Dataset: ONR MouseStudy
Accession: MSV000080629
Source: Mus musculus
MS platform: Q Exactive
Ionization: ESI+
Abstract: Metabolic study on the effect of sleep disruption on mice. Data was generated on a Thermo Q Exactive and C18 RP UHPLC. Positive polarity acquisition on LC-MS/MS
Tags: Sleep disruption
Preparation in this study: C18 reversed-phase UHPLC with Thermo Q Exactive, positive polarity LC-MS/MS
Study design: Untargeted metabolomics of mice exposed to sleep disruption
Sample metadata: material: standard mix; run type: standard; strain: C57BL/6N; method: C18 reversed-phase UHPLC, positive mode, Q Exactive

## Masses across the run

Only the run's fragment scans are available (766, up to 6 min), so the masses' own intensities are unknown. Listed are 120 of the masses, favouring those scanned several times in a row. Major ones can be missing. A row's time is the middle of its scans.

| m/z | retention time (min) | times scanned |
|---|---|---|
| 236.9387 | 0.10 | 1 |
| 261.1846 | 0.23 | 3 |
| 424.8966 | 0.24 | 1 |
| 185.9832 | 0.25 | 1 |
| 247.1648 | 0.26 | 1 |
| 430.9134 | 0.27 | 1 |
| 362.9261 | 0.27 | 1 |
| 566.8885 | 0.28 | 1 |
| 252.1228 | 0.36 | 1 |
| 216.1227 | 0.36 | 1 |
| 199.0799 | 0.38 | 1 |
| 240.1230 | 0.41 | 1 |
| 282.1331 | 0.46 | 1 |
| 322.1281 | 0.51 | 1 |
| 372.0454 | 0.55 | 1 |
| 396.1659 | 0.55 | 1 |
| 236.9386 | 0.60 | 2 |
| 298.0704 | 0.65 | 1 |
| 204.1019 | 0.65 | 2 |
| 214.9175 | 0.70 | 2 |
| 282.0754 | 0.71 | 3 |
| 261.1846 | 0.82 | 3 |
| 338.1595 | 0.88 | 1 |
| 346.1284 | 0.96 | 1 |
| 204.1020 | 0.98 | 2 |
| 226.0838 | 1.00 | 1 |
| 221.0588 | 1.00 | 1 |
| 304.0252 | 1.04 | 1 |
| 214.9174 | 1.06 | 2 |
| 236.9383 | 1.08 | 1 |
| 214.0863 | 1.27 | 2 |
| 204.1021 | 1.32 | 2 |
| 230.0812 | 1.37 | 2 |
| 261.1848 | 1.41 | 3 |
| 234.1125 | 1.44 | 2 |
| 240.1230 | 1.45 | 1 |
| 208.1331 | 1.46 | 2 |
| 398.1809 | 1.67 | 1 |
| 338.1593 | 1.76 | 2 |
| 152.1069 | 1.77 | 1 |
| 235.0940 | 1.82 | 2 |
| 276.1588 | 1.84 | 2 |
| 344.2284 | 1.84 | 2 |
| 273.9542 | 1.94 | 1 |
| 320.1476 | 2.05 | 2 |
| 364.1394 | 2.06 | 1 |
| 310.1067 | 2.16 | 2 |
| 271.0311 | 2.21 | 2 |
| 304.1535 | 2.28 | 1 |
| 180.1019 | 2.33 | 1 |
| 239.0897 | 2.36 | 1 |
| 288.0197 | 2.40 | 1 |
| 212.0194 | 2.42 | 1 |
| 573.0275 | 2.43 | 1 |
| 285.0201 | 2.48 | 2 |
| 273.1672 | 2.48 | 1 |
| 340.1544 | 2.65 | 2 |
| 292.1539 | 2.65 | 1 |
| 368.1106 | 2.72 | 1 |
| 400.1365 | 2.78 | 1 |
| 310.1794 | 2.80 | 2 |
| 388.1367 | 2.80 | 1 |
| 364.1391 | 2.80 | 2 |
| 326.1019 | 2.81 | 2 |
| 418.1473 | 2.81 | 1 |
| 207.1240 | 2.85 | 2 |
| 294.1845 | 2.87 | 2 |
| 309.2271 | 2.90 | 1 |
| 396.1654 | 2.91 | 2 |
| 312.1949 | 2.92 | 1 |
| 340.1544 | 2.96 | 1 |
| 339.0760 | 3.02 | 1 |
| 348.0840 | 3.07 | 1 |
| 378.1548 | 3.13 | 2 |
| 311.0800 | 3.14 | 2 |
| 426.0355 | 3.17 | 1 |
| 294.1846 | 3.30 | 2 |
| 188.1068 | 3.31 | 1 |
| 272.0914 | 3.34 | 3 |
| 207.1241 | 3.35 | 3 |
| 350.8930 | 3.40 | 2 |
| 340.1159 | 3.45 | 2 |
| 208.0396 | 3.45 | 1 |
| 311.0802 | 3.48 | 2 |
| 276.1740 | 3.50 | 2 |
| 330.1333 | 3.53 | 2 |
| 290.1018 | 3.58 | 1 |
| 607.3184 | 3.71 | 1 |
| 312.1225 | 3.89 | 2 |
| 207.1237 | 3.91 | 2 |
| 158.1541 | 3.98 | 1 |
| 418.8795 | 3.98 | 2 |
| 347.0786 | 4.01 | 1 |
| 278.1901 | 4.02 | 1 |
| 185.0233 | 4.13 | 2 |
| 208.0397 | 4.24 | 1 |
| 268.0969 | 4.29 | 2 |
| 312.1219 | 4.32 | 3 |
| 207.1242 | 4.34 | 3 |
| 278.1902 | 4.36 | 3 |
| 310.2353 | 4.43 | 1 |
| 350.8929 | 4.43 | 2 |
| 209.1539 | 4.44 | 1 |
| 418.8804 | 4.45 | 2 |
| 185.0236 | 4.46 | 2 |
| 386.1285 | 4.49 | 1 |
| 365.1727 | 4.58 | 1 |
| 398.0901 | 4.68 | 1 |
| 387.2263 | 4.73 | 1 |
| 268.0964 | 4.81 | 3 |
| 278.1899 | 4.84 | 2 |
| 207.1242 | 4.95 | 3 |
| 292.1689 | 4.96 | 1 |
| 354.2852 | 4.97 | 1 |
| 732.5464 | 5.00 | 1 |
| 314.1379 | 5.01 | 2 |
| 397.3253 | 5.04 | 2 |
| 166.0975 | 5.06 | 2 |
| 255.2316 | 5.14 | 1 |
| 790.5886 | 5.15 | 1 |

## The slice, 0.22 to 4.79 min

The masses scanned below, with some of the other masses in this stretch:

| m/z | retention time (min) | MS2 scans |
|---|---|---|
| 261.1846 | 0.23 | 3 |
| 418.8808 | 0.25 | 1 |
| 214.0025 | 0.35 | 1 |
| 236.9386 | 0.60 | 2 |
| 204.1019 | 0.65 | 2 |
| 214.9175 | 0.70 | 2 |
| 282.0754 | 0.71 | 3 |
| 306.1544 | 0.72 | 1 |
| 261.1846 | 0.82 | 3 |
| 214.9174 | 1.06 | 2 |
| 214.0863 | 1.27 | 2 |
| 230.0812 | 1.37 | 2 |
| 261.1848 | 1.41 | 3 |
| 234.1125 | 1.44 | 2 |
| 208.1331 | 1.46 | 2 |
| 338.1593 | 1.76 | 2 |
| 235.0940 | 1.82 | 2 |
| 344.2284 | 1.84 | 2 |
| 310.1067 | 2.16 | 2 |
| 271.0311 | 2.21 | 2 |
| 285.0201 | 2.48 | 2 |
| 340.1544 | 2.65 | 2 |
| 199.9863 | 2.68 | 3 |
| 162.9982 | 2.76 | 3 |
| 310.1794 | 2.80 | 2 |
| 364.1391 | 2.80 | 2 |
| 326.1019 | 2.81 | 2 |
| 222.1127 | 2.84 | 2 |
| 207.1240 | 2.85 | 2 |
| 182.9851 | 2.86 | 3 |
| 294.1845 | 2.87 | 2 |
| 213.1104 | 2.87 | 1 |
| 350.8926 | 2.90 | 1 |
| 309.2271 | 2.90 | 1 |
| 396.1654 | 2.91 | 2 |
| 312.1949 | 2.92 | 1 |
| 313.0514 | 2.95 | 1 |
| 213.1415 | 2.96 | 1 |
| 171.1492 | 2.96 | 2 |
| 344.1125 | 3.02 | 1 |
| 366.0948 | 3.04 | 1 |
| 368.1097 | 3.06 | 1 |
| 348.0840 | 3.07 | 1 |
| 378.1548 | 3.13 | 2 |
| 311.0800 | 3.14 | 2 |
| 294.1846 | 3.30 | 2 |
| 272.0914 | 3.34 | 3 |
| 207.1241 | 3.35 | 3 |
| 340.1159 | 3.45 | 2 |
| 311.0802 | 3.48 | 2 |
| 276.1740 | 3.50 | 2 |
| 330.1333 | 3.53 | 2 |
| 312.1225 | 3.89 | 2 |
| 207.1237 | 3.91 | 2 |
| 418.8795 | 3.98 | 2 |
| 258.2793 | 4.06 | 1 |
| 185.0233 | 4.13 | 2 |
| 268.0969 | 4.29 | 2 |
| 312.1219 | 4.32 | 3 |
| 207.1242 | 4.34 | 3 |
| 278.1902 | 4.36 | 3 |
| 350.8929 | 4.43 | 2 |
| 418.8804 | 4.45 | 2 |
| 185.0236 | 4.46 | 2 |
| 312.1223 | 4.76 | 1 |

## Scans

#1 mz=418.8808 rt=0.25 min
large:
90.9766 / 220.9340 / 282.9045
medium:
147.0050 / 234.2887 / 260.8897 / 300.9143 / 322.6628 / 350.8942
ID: Likely inorganic or metal-containing ion.

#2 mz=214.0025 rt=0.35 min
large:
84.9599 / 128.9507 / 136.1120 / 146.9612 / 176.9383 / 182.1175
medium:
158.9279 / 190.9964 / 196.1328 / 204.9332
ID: Likely inorganic or metal-containing ion.

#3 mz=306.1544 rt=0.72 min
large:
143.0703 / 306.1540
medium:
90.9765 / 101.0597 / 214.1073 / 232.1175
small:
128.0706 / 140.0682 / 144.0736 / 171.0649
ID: Candidate ion formulas, none certain: C13H24NO7+, score 0.48.

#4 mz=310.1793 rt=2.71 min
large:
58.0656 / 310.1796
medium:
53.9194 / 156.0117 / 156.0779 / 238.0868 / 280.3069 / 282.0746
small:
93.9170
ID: The ion is C20H24NO2+. This scan alone may not settle the call.
Annotated peaks: 310.1796 = precursor; 238.0868 = C15H12NO2+ loss of C5H12; 58.0656 = C3H8N+

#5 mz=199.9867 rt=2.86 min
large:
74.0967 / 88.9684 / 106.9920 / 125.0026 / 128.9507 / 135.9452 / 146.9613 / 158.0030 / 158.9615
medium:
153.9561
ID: Likely inorganic or metal-containing ion.

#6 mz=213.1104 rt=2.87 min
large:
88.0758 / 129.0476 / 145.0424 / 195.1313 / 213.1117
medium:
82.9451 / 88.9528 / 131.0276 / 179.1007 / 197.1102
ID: Best ion formula, uncertain: C11H17O4+. This scan alone may not settle the call.

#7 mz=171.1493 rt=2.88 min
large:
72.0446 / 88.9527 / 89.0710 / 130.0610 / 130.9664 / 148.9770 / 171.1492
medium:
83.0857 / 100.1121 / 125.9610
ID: C9H19N2O+; most likely C9H18N2O as [M+H]+. No structure assigned. Some main peaks are unassigned, so the spectrum may be mixed.

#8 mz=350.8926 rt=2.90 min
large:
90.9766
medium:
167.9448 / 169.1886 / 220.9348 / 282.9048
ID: Likely inorganic or metal-containing ion.

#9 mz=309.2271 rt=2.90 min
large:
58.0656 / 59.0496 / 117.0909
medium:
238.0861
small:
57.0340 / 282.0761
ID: [M+H]+ of C15H32O6; best candidate, uncertain: PPG (5), CC(O)COC(C)COC(C)COC(C)COC(C)CO. This scan alone may not settle the call.
Annotated peaks: 117.0909 = C6H13O2+; 59.0496 = C3H7O+; 57.0340 = C3H5O+
Ranked candidates for C15H32O6 [M+H]+: PPG (5), CC(O)COC(C)COC(C)COC(C)COC(C)CO 0.70; other 0.30

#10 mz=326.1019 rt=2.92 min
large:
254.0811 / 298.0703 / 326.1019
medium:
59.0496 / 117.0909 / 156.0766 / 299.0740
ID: C18H16NO5+; most likely C18H15NO5 as [M+H]+. No structure assigned.
Annotated peaks: 326.1019 = precursor; 298.0703 = C16H12NO5+ loss of C2H4; 254.0811 = C15H12NO3+ loss of C3H4O2; 59.0496 = C3H7O+

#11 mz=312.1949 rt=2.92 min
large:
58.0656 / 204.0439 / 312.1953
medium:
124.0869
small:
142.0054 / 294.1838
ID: C20H26NO2+; most likely C20H25NO2 as [M+H]+. No structure assigned.
Annotated peaks: 312.1953 = precursor; 294.1838 = C20H24NO+ loss of H2O; 58.0656 = C3H8N+

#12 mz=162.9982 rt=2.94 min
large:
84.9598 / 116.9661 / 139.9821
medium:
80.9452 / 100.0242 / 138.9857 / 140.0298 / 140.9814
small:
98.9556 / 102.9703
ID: Likely inorganic or metal-containing ion.

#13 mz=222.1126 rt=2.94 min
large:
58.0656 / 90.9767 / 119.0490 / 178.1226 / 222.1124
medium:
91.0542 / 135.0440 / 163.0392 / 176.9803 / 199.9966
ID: The ion is C12H16NO3+.
Annotated peaks: 222.1124 = precursor; 178.1226 = C11H16NO+ loss of CO2; 163.0392 = C9H7O3+ loss of C3H9N; 135.0440 = C8H7O2+ loss of C4H9NO; 119.0490 = C8H7O+; 91.0542 = C7H7+; 58.0656 = C3H8N+
Ranked candidates for C12H16NO3 [M]+: C[N+](C)(C)CC(=O)c1ccc(C(=O)O)cc1 (in silico) 0.09; C[N+](C)(C)C(C(=O)O)C(=O)c1ccccc1 (in silico) 0.07; other 0.84

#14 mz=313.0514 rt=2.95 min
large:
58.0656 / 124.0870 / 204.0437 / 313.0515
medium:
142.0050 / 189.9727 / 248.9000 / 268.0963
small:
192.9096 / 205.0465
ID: C12H14ClN4O2S+; most likely C12H13ClN4O2S as [M+H]+. No structure assigned. This scan alone may not settle the call.
Annotated peaks: 313.0515 = precursor; 204.0437 = C11H9ClN2+•; 189.9727 = C6H5ClNO2S+; 142.0050 = C6H5ClNO+; 124.0870 = C6H10N3+; 58.0656 = C3H8N+
Ranked candidates for C12H13ClN4O2S [M+H]+: Cc1cc(C)nc(NS(=O)(=O)c2ccc(N)c(Cl)c2)n1 0.38; Cc1cc(C)nc(NS(=O)(=O)c2ccc(N)cc2Cl)n1 0.12; Cc1cc(C)nc(NS(=O)(=O)c2ccc(NCl)cc2)n1 0.03; other 0.47

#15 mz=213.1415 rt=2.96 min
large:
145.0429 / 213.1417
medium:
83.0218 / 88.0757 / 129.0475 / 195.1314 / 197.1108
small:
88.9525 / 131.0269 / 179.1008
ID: Precursor loses H2O to 195.1314.

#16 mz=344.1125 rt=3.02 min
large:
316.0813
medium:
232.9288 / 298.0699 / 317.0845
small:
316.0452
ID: C18H18NO6+; most likely C18H17NO6 as [M+H]+. No structure assigned. This scan alone may not settle the call.
Annotated peaks: 316.0813 = C16H14NO6+ loss of C2H4; 298.0699 = C16H12NO5+ loss of C2H6O

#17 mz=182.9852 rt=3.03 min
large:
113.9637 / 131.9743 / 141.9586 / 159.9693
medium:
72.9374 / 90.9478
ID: Likely inorganic or metal-containing ion.

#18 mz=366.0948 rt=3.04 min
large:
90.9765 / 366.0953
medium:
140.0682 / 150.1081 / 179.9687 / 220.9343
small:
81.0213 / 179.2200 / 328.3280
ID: Comes out with scan 16, and together they fit one molecule, C18H17NO6, as [M+H]+ there and [M+Na]+ here. The ion is then C18H17NNaO6+.

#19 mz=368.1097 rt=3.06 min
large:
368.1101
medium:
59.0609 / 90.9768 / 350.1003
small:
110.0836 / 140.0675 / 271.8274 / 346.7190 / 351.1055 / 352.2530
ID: The ion is C18H19NNaO6+. This ion alone may not settle the call.

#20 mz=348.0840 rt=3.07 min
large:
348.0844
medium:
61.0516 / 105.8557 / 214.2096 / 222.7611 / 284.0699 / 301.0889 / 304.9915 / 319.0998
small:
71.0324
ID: Best ion formula, uncertain: C18H15NNaO5+. This ion alone may not settle the call.

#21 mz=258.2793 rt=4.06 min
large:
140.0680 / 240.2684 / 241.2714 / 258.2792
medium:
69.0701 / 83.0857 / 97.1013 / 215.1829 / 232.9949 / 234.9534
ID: C16H36NO+; most likely C16H35NO as [M+H]+. No structure assigned. This scan alone may not settle the call.
Annotated peaks: 258.2792 = precursor; 240.2684 = C16H34N+ loss of H2O; 97.1013 = C7H13+; 83.0857 = C6H11+; 69.0701 = C5H9+
Ranked candidates for C16H35NO [M+H]+: 1-aminohexadecan-2-ol, CCCCCCCCCCCCCCC(O)CN 0.20; other 0.80

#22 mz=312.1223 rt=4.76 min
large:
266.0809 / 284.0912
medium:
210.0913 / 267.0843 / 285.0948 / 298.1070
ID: The ion is C18H18NO4+. This scan alone may not settle the call.
Annotated peaks: 298.1070 = C17H16NO4+ loss of CH2; 284.0912 = C16H14NO4+ loss of C2H4; 266.0809 = C16H12NO3+ loss of C2H6O; 210.0913 = C14H12NO+

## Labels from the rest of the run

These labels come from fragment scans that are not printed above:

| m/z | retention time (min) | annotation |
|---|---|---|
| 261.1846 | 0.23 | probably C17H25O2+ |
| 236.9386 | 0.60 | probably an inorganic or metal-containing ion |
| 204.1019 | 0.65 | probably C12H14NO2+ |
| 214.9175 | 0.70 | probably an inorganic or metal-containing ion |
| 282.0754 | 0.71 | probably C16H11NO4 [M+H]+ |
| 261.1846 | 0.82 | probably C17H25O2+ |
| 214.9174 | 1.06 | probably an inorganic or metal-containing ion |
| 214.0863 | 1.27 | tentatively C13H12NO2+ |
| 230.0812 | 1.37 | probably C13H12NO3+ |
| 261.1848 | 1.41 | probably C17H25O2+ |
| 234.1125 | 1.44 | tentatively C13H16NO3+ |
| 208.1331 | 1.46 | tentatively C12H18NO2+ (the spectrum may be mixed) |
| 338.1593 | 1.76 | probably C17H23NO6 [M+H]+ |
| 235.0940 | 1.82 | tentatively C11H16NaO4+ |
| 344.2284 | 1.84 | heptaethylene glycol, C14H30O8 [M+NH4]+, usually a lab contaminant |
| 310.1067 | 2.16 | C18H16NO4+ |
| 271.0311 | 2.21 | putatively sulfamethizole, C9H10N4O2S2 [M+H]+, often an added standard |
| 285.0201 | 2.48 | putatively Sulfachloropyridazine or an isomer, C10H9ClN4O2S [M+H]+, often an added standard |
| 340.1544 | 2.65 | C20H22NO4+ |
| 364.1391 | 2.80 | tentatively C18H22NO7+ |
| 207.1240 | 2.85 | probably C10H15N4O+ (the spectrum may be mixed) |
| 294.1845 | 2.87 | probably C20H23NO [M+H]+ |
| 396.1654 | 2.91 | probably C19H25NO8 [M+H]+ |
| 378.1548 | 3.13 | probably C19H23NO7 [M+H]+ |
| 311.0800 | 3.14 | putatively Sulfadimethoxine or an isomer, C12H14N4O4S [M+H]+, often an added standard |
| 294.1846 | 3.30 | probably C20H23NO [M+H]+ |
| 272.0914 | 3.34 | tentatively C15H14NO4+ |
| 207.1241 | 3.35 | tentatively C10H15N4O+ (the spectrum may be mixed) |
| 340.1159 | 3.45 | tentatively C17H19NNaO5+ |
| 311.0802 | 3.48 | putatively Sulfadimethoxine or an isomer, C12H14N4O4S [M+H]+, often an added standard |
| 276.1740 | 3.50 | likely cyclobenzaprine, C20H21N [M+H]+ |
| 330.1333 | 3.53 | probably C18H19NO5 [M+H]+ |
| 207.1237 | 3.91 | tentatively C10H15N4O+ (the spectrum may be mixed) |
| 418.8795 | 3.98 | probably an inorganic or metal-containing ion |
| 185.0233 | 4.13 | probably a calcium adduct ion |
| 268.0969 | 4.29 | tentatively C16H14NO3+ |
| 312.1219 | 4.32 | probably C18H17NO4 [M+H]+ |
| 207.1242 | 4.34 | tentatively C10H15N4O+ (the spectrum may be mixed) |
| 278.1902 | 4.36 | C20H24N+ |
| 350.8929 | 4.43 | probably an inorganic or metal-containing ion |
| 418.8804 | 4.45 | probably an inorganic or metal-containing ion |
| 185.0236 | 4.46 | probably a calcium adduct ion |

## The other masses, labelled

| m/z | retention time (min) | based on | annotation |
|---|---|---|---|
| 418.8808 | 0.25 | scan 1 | probably an inorganic or metal-containing ion |
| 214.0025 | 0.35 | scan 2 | probably an inorganic or metal-containing ion |
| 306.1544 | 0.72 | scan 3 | unassigned |
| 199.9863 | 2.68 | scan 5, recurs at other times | probably an inorganic or metal-containing ion (perhaps background, or a peak's tail) |
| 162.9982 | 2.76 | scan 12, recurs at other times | probably an inorganic or metal-containing ion (perhaps background, or a peak's tail) |
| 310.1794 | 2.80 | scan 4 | probably C20H24NO2+ |
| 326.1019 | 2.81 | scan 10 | probably C18H15NO5 [M+H]+ |
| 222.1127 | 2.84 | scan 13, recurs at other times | C12H16NO3+ (perhaps background, or a peak's tail) |
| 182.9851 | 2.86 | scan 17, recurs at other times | probably an inorganic or metal-containing ion (perhaps background, or a peak's tail) |
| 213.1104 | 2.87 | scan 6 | tentatively C11H17O4+ |
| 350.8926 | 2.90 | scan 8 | probably an inorganic or metal-containing ion |
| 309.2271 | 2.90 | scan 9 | tentatively PPG (5), C15H32O6 [M+H]+, usually a lab contaminant |
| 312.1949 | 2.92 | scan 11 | probably C20H25NO2 [M+H]+ |
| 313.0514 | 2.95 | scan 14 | probably C12H13ClN4O2S [M+H]+ |
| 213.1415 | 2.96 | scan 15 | unassigned |
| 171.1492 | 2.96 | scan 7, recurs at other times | probably C9H18N2O [M+H]+ (the spectrum may be mixed) (perhaps background, or a peak's tail) |
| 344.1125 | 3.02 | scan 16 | probably C18H17NO6 [M+H]+ |
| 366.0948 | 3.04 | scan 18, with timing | probably [M+Na]+ of the molecule that gives 344.1125 (C18H17NO6) |
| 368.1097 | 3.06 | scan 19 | probably C18H19NNaO6+ |
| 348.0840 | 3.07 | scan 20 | tentatively C18H15NNaO5+ |
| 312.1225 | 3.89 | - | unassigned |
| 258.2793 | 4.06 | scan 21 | probably C16H35NO [M+H]+ |
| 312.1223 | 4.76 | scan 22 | probably C18H18NO4+ |

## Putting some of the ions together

- At 3.02 min, 2 masses probably come from one molecule, C18H17NO6: 344.1125 [M+H]+ and 366.0948 [M+Na]+.